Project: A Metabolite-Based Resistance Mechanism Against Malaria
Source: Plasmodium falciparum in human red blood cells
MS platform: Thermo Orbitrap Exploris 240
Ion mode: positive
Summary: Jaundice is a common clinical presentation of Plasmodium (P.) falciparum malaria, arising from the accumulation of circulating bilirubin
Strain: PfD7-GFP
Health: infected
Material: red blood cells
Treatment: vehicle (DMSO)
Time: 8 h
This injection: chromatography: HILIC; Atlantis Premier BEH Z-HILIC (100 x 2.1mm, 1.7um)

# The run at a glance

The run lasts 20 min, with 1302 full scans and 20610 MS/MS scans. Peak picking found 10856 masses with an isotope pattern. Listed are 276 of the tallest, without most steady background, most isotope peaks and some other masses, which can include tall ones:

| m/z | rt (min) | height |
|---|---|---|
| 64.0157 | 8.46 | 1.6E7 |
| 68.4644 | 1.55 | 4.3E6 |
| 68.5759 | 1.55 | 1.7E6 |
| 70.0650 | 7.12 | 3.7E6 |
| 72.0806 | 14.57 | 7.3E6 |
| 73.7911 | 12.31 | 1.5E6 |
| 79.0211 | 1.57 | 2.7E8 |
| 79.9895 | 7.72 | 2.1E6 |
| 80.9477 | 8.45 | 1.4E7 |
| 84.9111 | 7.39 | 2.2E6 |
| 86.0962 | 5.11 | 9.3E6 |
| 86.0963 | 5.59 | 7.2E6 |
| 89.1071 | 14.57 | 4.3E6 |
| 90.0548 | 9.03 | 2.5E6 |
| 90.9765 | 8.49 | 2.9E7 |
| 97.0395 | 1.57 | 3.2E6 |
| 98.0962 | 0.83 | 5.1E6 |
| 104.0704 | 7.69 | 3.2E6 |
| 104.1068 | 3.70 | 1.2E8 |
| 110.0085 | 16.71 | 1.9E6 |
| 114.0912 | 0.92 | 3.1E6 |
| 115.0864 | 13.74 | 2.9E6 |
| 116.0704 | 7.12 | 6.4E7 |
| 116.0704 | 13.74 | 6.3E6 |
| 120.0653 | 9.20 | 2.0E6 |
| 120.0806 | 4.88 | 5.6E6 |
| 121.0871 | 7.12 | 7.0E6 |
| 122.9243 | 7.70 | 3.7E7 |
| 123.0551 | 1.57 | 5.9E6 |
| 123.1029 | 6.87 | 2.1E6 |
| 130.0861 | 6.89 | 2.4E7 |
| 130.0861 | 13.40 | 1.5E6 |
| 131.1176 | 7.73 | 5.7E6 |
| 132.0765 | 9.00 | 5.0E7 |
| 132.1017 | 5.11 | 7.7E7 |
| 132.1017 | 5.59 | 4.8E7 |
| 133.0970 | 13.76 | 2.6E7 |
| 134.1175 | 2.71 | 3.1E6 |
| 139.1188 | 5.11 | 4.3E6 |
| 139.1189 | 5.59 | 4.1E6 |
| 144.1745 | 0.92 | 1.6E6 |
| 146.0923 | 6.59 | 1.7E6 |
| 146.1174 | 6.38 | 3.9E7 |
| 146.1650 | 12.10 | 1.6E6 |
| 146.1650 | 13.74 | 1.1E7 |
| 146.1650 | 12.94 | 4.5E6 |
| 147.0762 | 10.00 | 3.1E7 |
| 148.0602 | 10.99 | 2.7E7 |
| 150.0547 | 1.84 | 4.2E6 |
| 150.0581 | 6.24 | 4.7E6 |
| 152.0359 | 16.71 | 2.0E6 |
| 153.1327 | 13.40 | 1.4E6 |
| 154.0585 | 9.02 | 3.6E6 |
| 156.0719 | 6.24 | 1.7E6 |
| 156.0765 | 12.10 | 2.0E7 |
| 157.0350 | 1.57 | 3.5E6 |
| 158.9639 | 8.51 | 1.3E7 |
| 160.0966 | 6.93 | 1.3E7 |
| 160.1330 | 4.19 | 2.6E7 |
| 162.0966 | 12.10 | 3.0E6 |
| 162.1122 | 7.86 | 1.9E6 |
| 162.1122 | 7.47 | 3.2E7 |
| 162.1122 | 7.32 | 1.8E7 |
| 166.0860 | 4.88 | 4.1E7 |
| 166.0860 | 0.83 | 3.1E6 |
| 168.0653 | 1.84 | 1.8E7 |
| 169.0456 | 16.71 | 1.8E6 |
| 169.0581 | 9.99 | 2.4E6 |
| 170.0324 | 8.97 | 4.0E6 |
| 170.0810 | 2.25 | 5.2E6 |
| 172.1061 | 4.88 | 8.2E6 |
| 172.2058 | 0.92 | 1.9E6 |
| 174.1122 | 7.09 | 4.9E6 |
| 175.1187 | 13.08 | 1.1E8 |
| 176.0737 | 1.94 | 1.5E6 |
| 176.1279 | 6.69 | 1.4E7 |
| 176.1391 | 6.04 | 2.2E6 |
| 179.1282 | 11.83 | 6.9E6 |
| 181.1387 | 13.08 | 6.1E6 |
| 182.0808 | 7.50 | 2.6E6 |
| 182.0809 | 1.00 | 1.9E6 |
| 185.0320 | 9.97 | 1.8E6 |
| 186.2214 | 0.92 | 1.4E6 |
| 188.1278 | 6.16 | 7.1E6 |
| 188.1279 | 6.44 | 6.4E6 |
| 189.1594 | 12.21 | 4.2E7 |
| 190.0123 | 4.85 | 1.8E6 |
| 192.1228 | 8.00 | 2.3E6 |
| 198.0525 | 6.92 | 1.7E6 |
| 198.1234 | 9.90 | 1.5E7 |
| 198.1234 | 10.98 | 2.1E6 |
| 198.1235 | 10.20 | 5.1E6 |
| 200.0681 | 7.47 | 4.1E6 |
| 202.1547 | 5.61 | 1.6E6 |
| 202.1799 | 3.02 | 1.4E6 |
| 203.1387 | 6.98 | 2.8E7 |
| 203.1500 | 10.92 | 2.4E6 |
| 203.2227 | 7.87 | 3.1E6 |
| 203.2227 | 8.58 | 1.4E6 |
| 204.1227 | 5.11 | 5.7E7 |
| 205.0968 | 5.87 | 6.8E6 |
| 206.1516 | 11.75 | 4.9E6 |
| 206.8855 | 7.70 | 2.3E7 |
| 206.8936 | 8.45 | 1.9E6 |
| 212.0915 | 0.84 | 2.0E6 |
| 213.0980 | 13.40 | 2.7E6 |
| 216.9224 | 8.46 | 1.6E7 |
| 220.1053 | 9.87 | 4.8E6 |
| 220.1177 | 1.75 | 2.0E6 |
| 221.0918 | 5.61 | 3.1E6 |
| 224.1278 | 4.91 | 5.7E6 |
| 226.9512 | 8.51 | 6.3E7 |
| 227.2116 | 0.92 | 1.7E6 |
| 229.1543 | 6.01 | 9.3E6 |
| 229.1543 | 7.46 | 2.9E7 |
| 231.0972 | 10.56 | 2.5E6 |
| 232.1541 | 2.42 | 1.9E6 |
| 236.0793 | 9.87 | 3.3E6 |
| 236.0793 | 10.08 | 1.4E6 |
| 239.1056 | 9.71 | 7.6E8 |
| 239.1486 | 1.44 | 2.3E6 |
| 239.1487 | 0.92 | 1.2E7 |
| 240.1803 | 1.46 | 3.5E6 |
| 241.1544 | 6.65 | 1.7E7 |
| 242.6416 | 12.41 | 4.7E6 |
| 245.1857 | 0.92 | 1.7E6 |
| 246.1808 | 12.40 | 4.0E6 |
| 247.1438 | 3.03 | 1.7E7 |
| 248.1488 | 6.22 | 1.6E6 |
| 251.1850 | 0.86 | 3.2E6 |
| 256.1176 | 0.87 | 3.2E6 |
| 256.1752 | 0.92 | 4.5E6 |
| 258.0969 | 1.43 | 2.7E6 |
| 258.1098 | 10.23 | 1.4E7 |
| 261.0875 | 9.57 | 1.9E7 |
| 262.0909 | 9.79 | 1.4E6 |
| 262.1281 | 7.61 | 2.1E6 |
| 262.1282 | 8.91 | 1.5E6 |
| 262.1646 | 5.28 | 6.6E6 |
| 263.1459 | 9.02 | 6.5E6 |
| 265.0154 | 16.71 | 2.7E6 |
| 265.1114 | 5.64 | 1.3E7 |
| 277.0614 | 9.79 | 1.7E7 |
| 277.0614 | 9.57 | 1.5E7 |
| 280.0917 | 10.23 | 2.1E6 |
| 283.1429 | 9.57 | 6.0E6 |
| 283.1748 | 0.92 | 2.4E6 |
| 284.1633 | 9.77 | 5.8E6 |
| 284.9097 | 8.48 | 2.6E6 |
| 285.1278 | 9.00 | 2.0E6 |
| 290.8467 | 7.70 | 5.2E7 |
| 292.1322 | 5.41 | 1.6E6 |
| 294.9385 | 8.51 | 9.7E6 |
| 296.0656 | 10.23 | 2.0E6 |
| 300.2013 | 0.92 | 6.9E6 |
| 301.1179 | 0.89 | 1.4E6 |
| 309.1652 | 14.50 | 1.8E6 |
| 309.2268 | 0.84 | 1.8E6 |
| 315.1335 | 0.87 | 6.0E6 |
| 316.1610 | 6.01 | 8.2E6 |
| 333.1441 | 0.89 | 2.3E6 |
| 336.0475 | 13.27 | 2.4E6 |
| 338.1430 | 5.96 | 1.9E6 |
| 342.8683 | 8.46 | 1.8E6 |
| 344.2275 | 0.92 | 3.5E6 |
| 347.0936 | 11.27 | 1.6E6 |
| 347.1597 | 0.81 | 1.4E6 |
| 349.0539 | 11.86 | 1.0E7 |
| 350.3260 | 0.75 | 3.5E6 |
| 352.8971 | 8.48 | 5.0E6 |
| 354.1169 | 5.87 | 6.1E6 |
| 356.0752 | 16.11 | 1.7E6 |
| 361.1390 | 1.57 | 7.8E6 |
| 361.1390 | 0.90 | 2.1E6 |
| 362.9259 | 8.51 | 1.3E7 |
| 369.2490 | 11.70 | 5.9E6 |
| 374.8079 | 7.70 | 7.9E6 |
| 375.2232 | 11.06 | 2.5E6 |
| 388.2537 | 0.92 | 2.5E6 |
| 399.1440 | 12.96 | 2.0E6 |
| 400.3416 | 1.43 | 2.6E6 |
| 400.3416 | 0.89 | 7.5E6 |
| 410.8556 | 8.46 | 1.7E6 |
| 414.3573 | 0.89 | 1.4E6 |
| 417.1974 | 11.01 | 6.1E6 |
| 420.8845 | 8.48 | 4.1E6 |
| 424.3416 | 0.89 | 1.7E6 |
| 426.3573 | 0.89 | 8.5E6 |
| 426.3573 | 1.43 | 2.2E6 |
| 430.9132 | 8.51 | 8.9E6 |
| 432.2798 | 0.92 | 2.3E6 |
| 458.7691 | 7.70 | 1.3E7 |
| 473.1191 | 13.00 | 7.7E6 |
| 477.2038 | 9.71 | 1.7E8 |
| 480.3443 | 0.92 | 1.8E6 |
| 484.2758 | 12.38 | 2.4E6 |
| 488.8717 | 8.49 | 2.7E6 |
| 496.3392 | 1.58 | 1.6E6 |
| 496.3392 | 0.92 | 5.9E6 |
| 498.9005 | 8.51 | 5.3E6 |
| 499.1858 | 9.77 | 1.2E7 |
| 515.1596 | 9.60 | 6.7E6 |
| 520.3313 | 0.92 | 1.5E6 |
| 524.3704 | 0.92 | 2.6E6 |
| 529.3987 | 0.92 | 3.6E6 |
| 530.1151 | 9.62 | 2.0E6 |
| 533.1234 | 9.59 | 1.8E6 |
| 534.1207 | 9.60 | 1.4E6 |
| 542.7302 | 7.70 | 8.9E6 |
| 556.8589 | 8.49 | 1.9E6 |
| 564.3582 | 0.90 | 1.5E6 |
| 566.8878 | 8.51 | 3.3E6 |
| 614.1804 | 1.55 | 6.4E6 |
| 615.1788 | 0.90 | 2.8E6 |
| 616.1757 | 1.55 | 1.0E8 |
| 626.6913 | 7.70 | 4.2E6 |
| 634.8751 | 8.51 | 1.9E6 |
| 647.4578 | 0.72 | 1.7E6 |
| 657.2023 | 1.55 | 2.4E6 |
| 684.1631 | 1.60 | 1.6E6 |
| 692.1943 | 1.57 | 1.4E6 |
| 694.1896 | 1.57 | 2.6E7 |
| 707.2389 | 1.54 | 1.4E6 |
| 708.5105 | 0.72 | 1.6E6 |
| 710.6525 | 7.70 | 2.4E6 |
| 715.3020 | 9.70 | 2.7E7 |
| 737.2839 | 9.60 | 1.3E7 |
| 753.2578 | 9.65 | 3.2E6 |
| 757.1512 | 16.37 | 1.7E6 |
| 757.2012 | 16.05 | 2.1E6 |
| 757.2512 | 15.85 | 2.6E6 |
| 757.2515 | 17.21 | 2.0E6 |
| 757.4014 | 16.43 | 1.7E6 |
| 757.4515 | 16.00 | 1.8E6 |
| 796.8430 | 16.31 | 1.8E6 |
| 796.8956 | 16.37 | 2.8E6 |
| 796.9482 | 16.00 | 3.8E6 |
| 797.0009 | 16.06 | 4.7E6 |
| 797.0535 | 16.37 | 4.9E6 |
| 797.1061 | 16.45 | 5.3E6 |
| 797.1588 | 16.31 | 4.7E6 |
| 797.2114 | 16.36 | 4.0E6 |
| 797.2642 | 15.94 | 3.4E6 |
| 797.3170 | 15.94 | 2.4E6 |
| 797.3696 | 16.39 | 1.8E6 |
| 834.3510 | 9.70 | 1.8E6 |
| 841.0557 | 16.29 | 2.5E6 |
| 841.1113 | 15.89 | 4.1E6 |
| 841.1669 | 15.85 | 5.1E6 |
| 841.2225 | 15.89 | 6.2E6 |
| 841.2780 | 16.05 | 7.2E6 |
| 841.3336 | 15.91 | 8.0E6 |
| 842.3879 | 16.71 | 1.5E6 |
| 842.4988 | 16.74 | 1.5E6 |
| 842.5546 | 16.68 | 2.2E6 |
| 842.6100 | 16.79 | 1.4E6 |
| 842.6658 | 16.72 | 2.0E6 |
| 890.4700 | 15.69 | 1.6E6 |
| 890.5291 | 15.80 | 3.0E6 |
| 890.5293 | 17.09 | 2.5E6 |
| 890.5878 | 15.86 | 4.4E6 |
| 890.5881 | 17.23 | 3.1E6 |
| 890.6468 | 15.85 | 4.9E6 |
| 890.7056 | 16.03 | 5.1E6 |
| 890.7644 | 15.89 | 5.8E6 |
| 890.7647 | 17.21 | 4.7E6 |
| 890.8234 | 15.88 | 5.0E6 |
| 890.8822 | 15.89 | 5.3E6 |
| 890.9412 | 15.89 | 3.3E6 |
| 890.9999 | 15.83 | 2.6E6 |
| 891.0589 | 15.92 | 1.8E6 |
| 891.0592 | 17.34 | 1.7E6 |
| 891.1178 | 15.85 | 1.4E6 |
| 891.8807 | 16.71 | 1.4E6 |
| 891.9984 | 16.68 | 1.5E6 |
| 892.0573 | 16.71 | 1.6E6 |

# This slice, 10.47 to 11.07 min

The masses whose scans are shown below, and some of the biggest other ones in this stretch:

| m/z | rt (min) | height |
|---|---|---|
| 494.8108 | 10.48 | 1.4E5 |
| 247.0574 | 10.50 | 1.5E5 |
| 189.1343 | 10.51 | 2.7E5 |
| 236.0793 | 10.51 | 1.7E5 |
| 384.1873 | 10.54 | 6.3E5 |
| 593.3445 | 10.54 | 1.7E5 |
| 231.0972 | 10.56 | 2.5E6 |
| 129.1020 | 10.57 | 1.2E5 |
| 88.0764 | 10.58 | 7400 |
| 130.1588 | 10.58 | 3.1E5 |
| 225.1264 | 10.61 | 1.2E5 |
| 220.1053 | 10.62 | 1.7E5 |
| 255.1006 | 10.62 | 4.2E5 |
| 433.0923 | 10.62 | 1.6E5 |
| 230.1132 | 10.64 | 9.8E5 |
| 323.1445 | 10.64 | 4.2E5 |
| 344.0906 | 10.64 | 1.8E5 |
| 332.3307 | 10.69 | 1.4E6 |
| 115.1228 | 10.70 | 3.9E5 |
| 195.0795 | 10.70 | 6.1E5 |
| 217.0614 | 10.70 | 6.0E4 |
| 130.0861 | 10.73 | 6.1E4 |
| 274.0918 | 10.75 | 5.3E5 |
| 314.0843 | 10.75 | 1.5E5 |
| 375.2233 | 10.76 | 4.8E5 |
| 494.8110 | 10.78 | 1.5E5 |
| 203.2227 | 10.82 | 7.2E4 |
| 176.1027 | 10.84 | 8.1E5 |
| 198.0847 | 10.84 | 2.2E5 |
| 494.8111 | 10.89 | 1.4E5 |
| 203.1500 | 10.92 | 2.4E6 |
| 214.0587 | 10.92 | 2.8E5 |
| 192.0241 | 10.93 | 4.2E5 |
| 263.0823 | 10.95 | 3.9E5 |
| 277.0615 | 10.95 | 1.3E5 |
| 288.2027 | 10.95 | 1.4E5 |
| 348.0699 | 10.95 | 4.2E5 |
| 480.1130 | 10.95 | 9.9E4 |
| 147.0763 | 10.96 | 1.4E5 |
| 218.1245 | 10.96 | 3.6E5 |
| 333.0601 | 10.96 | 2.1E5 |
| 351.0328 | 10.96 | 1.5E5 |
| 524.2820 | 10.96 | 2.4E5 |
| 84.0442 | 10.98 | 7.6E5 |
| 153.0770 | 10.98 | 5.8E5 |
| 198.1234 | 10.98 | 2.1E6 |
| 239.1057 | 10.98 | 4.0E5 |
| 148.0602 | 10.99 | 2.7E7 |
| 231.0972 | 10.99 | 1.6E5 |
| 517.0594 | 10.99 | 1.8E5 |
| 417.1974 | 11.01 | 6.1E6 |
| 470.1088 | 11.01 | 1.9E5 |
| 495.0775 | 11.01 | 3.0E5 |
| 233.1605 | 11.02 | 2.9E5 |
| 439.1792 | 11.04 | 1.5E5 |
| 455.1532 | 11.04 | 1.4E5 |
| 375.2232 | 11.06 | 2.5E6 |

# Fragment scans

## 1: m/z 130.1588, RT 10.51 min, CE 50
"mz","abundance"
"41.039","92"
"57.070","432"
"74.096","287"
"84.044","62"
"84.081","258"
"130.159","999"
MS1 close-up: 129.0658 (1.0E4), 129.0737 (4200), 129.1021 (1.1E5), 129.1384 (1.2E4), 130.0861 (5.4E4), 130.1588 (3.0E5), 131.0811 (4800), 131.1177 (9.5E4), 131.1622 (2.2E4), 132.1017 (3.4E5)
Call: Ion formula C8H20N+; adduct and structure open. Class: Organonitrogen compounds.
Peak formulas, by exact mass: 130.159: precursor; 74.096: C4H12N+; 57.070: C4H9+; 41.039: C3H5+

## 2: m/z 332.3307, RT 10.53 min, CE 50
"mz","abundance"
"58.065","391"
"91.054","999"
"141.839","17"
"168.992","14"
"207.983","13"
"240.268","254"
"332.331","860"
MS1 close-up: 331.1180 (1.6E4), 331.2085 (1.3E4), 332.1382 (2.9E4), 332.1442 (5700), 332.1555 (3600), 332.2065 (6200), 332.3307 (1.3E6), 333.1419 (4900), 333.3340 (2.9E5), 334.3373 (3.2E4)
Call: Ion formula C23H42N+; adduct and structure open. Class: Benzene and substituted derivatives.
Peak formulas, by exact mass: 332.331: precursor; 240.268: C16H34N+; 91.054: C7H7+; 58.065: C3H8N+

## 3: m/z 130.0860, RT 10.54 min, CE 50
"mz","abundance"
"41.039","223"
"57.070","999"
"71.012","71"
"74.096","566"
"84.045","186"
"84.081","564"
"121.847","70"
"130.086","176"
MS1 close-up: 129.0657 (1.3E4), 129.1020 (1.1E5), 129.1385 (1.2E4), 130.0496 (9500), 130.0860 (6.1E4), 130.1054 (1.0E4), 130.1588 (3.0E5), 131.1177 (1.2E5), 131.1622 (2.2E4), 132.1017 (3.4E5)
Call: C6H12NO2+; most likely C6H11NO2 as [M+H]+. No structure assigned.
Peak formulas, by exact mass: 130.086: precursor; 84.081: C5H10N+; 84.045: C4H6NO+; 74.096: C4H12N+; 71.012: C3H3O2+; 57.070: C4H9+; 41.039: C3H5+
Ranked candidates for C6H11NO2 [M+H]+: 0.21 Pipecolic acid, O=C(O)C1CCCCN1; 0.03 2-imino-4-methylpentanoic acid, CC(C)CC(=N)C(=O)O; 0.76 none of these

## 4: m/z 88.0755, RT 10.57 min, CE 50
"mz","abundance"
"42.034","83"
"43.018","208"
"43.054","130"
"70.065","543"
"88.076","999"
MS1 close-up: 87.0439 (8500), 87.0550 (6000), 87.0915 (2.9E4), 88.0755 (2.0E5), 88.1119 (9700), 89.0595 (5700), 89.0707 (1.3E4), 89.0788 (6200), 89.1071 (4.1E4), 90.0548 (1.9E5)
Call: Ion formula C4H10NO+; adduct and structure open. May be an in-source fragment.
Peak formulas, by exact mass: 88.076: precursor; 70.065: C4H8N+; 43.054: C3H7+; 43.018: C2H3O+; 42.034: C2H4N+

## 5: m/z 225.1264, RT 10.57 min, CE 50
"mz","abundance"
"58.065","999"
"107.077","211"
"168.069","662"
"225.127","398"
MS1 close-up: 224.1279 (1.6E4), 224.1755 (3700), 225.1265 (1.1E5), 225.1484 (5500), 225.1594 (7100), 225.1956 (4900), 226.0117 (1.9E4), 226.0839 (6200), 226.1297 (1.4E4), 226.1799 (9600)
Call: Ion formula C8H21N2O3S+; adduct and structure open.
Peak formulas, by exact mass: 225.127: precursor; 168.069: C5H14NO3S+; 58.065: C3H8N+

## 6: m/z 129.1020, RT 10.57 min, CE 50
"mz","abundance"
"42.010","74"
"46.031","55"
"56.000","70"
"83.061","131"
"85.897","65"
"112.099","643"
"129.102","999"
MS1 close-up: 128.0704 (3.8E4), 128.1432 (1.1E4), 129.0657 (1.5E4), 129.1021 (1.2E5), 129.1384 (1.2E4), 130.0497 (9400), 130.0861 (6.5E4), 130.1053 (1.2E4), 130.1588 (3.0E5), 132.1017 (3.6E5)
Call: Ion formula C6H13N2O+; adduct and structure open.
Peak formulas, by exact mass: 129.102: precursor; 83.061: C4H7N2+

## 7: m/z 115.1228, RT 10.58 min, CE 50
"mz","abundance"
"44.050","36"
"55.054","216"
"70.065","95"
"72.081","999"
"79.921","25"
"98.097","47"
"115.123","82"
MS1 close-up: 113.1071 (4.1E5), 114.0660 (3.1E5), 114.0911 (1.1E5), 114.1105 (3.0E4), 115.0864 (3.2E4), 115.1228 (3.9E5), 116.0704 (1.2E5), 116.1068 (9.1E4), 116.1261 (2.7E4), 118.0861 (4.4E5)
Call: C6H15N2+; most likely C6H14N2 as [M+H]+. No structure assigned.
Peak formulas, by exact mass: 115.123: precursor; 98.097: C6H12N+; 72.081: C4H10N+; 70.065: C4H8N+; 55.054: C4H7+
Ranked candidates for C6H14N2 [M+H]+: 0.05 2,4,5-trimethylimidazolidine, CC1NC(C)C(C)N1; 0.04 2-methyl-1,3-diazepane, CC1NCCCCN1; 0.04 N'-ethenylbutane-1,4-diamine, C=CNCCCCN; 0.03 2-(aziridin-1-yl)-2-methylpropan-1-amine, CC(C)(CN)N1CC1; 0.84 none of these

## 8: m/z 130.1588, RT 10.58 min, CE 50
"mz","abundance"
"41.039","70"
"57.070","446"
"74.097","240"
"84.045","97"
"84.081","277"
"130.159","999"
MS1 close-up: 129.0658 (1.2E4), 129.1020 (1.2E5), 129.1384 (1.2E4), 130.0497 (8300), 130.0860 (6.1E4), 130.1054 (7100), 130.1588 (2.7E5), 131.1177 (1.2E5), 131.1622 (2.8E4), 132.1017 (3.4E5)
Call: Ion formula C8H20N+; adduct and structure open. Class: Organonitrogen compounds.
Peak formulas, by exact mass: 130.159: precursor; 74.097: C4H12N+; 57.070: C4H9+; 41.039: C3H5+

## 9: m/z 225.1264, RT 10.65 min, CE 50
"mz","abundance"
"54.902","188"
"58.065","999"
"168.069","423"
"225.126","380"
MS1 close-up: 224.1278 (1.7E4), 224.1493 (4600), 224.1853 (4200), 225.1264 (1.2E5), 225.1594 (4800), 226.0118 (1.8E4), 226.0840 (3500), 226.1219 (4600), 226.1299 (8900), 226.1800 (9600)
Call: Ion formula C8H21N2O3S+; adduct and structure open.
Peak formulas, by exact mass: 225.126: precursor; 168.069: C5H14NO3S+; 58.065: C3H8N+

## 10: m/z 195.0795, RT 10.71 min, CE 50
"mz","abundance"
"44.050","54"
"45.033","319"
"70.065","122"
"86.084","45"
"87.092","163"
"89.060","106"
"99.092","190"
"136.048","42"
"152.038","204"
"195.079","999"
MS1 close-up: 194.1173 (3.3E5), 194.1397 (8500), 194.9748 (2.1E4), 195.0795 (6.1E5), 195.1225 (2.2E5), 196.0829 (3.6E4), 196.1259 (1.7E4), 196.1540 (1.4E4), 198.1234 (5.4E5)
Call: Ion formula C6H15N2O3S+; adduct and structure open. Class: Diazinanes.
Peak formulas, by exact mass: 195.079: precursor; 152.038: C4H10NO3S+; 99.092: C5H11N2+; 89.060: C4H9O2+; 87.092: C4H11N2+; 70.065: C4H8N+; 45.033: C2H5O+; 44.050: C2H6N+

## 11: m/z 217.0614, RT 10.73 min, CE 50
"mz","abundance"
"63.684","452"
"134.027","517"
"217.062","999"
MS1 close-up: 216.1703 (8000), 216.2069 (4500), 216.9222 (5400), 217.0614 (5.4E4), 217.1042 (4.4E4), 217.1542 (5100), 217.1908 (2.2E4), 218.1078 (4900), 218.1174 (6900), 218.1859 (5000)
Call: [M+Na]+ of C6H14N2O3S, probably 2-piperazin-1-ylethanesulfonic acid, O=S(=O)(O)CCN1CCNCC1. Class: Diazinanes. Another ion of the same compound would help confirm this. The spectrum may be mixed.
Peak formulas, by exact mass: 217.062: precursor; 134.027: C4H8NO2S+

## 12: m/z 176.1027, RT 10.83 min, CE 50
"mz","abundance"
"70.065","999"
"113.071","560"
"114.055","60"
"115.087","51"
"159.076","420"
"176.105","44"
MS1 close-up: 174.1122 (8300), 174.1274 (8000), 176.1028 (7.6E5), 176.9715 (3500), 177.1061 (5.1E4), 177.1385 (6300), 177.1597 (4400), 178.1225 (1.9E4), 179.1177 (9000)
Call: [M+H]+ of Citrulline (C6H13N3O3); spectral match. NC(=O)NCCCC(N)C(=O)O. Compound class: Carboxylic acids and derivatives.
Peak formulas, by exact mass: 176.105: precursor; 159.076: C6H11N2O3+; 115.087: C5H11N2O+; 114.055: C5H8NO2+; 113.071: C5H9N2O+; 70.065: C4H8N+

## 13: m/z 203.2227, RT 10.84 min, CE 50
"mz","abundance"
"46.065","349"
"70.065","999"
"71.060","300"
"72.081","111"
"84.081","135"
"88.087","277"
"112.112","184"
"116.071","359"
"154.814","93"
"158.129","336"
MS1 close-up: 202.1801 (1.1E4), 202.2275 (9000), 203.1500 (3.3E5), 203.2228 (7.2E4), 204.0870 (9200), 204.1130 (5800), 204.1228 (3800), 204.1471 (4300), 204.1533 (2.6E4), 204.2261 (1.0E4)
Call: Ion formula C10H27N4+; adduct and structure open.
Peak formulas, by exact mass: 88.087: C3H10N3+; 84.081: C5H10N+; 72.081: C4H10N+; 71.060: C3H7N2+; 70.065: C4H8N+; 46.065: C2H8N+
Ranked candidates for C10H26N4 [M+H]+: 0.20 Spermine, NCCCNCCCCNCCCN; 0.80 none of these

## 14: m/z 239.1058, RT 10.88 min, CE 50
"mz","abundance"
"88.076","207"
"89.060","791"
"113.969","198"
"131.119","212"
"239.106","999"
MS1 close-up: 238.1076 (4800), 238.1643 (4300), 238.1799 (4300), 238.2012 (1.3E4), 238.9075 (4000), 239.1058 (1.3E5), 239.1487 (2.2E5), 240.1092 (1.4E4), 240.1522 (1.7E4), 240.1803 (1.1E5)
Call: 4-(2-Hydroxyethyl)-1-piperazineethanesulfonic acid, O=S(=O)(O)CCN1CCN(CCO)CC1; C8H18N2O4S, [M+H]+. No standard was run.
Peak formulas, by exact mass: 239.106: precursor; 131.119: C6H15N2O+; 89.060: C4H9O2+; 88.076: C4H10NO+
Ranked candidates for C8H18N2O4S [M+H]+: 0.95 4-(2-Hydroxyethyl)-1-piperazineethanesulfonic acid, O=S(=O)(O)CCN1CCN(CCO)CC1; 0.05 none of these

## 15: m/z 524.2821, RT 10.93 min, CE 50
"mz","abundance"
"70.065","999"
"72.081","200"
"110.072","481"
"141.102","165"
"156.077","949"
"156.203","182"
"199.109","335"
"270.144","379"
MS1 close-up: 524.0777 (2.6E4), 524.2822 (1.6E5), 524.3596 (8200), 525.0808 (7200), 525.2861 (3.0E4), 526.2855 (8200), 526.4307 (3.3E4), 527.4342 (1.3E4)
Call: Ion formula C23H38N7O7+; adduct and structure open. Class: Polypeptides.
Peak formulas, by exact mass: 270.144: C12H20N3O4+; 156.077: C6H10N3O2+; 141.102: C7H13N2O+; 110.072: C5H8N3+; 72.081: C4H10N+; 70.065: C4H8N+

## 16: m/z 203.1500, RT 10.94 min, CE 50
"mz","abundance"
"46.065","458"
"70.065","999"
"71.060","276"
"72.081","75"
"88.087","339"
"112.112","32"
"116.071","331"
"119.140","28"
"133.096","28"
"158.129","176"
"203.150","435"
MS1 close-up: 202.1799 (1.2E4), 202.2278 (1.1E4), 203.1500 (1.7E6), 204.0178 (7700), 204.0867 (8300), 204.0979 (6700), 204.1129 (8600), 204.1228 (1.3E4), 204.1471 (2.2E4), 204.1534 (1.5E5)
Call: C8H19N4O2+; most likely C8H18N4O2 as [M+H]+. No structure assigned. Class: Carboxylic acids and derivatives.
Peak formulas, by exact mass: 203.150: precursor; 158.129: C7H16N3O+; 116.071: C5H10NO2+; 88.087: C3H10N3+; 72.081: C4H10N+; 71.060: C3H7N2+; 70.065: C4H8N+; 46.065: C2H8N+

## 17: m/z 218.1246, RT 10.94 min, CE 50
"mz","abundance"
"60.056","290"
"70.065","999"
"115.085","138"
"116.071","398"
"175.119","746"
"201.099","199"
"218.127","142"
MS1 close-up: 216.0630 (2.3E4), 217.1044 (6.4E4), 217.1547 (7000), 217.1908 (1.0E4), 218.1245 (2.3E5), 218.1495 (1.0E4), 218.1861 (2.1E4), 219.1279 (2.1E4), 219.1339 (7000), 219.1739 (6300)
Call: C7H16N5O3+; most likely C7H15N5O3 as [M+H]+. No structure assigned. Class: Carboxylic acids and derivatives.
Peak formulas, by exact mass: 218.127: precursor; 175.119: C6H15N4O2+; 116.071: C5H10NO2+; 70.065: C4H8N+
Ranked candidates for C7H15N5O3 [M+H]+: 0.13 carbamoyl 2-amino-5-(diaminomethylideneamino)pentanoate, NC(=O)OC(=O)C(N)CCCN=C(N)N; 0.09 NC(=O)NC(CCCN=C(N)N)C(=O)O; 0.78 none of these

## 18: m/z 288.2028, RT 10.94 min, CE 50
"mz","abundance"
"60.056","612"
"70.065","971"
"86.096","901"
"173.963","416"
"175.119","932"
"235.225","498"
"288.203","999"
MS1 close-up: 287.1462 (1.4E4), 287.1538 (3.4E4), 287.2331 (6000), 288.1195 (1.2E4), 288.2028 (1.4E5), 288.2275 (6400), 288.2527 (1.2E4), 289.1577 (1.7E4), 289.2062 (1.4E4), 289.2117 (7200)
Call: C12H26N5O3+; most likely C12H25N5O3 as [M+H]+. No structure assigned. Class: Carboxylic acids and derivatives.
Peak formulas, by exact mass: 288.203: precursor; 175.119: C6H15N4O2+; 86.096: C5H12N+; 70.065: C4H8N+

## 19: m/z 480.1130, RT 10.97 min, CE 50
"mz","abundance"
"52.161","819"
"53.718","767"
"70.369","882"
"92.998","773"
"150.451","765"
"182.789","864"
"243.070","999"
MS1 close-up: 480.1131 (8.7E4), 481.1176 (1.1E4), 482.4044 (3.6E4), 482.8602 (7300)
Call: Best ion formula, uncertain: C21H22NO12+. Some main peaks are unassigned, so the spectrum may be mixed.

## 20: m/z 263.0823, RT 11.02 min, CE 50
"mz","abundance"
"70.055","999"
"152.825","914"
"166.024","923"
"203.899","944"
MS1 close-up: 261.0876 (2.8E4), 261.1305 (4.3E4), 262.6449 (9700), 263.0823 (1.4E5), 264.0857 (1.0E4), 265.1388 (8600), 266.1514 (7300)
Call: Ion formula C8H20KN2O3S+; adduct and structure open. Another ion of the same compound would help confirm this. Some main peaks are unassigned, so the spectrum may be mixed.

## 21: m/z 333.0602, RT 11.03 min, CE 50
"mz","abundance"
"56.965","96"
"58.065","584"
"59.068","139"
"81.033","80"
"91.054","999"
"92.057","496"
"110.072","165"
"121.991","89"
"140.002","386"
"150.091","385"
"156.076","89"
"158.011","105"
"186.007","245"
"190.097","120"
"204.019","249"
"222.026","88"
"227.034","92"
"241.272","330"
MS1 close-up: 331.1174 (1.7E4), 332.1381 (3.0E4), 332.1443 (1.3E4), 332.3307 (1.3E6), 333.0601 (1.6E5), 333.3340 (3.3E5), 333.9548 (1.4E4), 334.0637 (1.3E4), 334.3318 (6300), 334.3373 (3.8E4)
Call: Low-mass fragments fit 110.072 C5H8N3+, 91.054 C7H7+, 58.065 C3H8N+. The spectrum may be mixed.

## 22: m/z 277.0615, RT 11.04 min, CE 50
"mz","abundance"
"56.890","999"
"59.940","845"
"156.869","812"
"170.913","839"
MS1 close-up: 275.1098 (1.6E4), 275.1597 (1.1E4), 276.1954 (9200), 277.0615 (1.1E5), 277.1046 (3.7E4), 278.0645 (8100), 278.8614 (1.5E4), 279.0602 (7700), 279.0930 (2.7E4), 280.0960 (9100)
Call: Comes out with scan 14, and the two masses fit one molecule, C8H18N2O4S, as [M+H]+ there and [M+K]+ here. The ion is then C8H18KN2O4S+.

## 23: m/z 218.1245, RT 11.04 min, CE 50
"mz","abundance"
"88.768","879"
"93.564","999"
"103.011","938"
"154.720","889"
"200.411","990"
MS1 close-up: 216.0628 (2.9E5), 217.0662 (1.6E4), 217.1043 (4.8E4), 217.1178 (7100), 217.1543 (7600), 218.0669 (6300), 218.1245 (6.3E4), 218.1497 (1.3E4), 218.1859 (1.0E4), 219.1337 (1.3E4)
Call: Ion formula C7H16N5O3+; adduct and structure open. This scan alone may not settle the call. Some main peaks are unassigned, so the spectrum may be mixed.

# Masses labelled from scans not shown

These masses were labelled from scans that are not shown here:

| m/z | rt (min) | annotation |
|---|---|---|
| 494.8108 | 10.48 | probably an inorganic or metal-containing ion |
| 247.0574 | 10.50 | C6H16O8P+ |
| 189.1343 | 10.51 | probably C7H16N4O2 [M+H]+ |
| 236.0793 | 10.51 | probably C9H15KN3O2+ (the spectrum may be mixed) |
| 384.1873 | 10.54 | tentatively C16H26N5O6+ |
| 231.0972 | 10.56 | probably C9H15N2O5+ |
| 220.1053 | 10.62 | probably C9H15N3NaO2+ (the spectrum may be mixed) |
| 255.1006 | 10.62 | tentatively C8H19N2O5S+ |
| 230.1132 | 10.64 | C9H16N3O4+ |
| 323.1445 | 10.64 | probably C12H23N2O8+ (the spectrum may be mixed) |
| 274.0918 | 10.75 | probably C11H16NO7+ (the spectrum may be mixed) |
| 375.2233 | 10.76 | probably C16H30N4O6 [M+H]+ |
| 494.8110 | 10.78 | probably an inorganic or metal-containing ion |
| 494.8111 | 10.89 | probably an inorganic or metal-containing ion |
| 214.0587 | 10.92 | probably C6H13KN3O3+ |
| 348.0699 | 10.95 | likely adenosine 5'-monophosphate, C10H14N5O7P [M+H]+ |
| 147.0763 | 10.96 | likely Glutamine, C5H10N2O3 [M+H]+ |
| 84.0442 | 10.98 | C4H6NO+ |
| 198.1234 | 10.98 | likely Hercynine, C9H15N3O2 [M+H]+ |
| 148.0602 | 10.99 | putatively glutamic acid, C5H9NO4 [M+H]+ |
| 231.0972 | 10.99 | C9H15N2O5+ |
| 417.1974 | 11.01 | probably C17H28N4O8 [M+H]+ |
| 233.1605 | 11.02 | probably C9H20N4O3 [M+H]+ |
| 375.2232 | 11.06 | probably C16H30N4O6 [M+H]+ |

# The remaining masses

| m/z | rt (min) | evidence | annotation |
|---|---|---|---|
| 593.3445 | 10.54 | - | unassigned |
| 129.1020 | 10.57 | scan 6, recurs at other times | C6H13N2O+ (perhaps background, or a peak's tail) |
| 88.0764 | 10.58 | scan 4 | C4H10NO+ |
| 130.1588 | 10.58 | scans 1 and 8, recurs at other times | C8H20N+ (perhaps background, or a peak's tail) |
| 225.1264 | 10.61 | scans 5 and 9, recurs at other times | C8H21N2O3S+ (perhaps background, or a peak's tail) |
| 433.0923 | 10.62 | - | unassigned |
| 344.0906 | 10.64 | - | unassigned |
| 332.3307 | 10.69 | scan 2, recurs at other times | C23H42N+ (perhaps background, or a peak's tail) |
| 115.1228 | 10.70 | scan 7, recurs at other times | probably C6H14N2 [M+H]+ (perhaps background, or a peak's tail) |
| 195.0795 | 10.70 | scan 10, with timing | probably [M+H]+ of the molecule that gives 217.0614 (likely 2-piperazin-1-ylethanesulfonic acid), usually a lab contaminant |
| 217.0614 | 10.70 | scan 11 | likely 2-piperazin-1-ylethanesulfonic acid, C6H14N2O3S [M+Na]+ (the spectrum may be mixed), usually a lab contaminant |
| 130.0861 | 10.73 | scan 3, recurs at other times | probably C6H11NO2 [M+H]+ (perhaps background, or a peak's tail) |
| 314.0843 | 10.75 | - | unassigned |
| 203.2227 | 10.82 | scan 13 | C10H27N4+ |
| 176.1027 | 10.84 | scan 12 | putatively Citrulline, C6H13N3O3 [M+H]+ |
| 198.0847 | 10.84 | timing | probably [M+Na]+ of the molecule that gives 176.1027 (putatively Citrulline) |
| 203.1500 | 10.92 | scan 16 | probably C8H18N4O2 [M+H]+ |
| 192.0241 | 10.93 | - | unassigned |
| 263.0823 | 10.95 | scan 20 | probably C8H20KN2O3S+ (the spectrum may be mixed) |
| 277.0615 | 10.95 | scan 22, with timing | probably [M+K]+ of the molecule that gives 239.1057 (C8H18N2O4S), usually a lab contaminant |
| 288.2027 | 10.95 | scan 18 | probably C12H25N5O3 [M+H]+ |
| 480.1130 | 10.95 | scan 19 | tentatively C21H22NO12+ (the spectrum may be mixed) |
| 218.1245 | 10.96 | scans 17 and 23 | probably C7H15N5O3 [M+H]+ |
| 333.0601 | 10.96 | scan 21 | unassigned |
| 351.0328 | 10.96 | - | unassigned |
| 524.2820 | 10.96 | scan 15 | C23H38N7O7+ |
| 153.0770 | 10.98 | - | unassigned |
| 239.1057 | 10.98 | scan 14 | 4-(2-Hydroxyethyl)-1-piperazineethanesulfonic acid, C8H18N2O4S [M+H]+, usually a lab contaminant |
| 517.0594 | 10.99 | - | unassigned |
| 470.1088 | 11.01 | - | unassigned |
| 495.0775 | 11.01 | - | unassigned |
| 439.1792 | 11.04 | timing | probably [M+Na]+ of the molecule that gives 417.1974 (C17H28N4O8) |
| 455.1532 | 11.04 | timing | probably [M+K]+ of the molecule that gives 417.1974 (C17H28N4O8) |

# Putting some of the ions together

- At 10.70 min, 2 masses probably come from one molecule, likely 2-piperazin-1-ylethanesulfonic acid (C6H14N2O3S), usually a lab contaminant: 217.0614 [M+Na]+ and 195.0795 [M+H]+.
- At 10.84 min, 2 masses probably come from one molecule, putatively Citrulline (C6H13N3O3): 176.1027 [M+H]+ and 198.0847 [M+Na]+.
- At 10.98 min, 2 masses probably come from one molecule, 4-(2-Hydroxyethyl)-1-piperazineethanesulfonic acid (C8H18N2O4S), usually a lab contaminant: 239.1057 [M+H]+ and 277.0615 [M+K]+.
- At 11.01 min, 3 masses probably come from one molecule, C17H28N4O8: 417.1974 [M+H]+, 439.1792 [M+Na]+ and 455.1532 [M+K]+.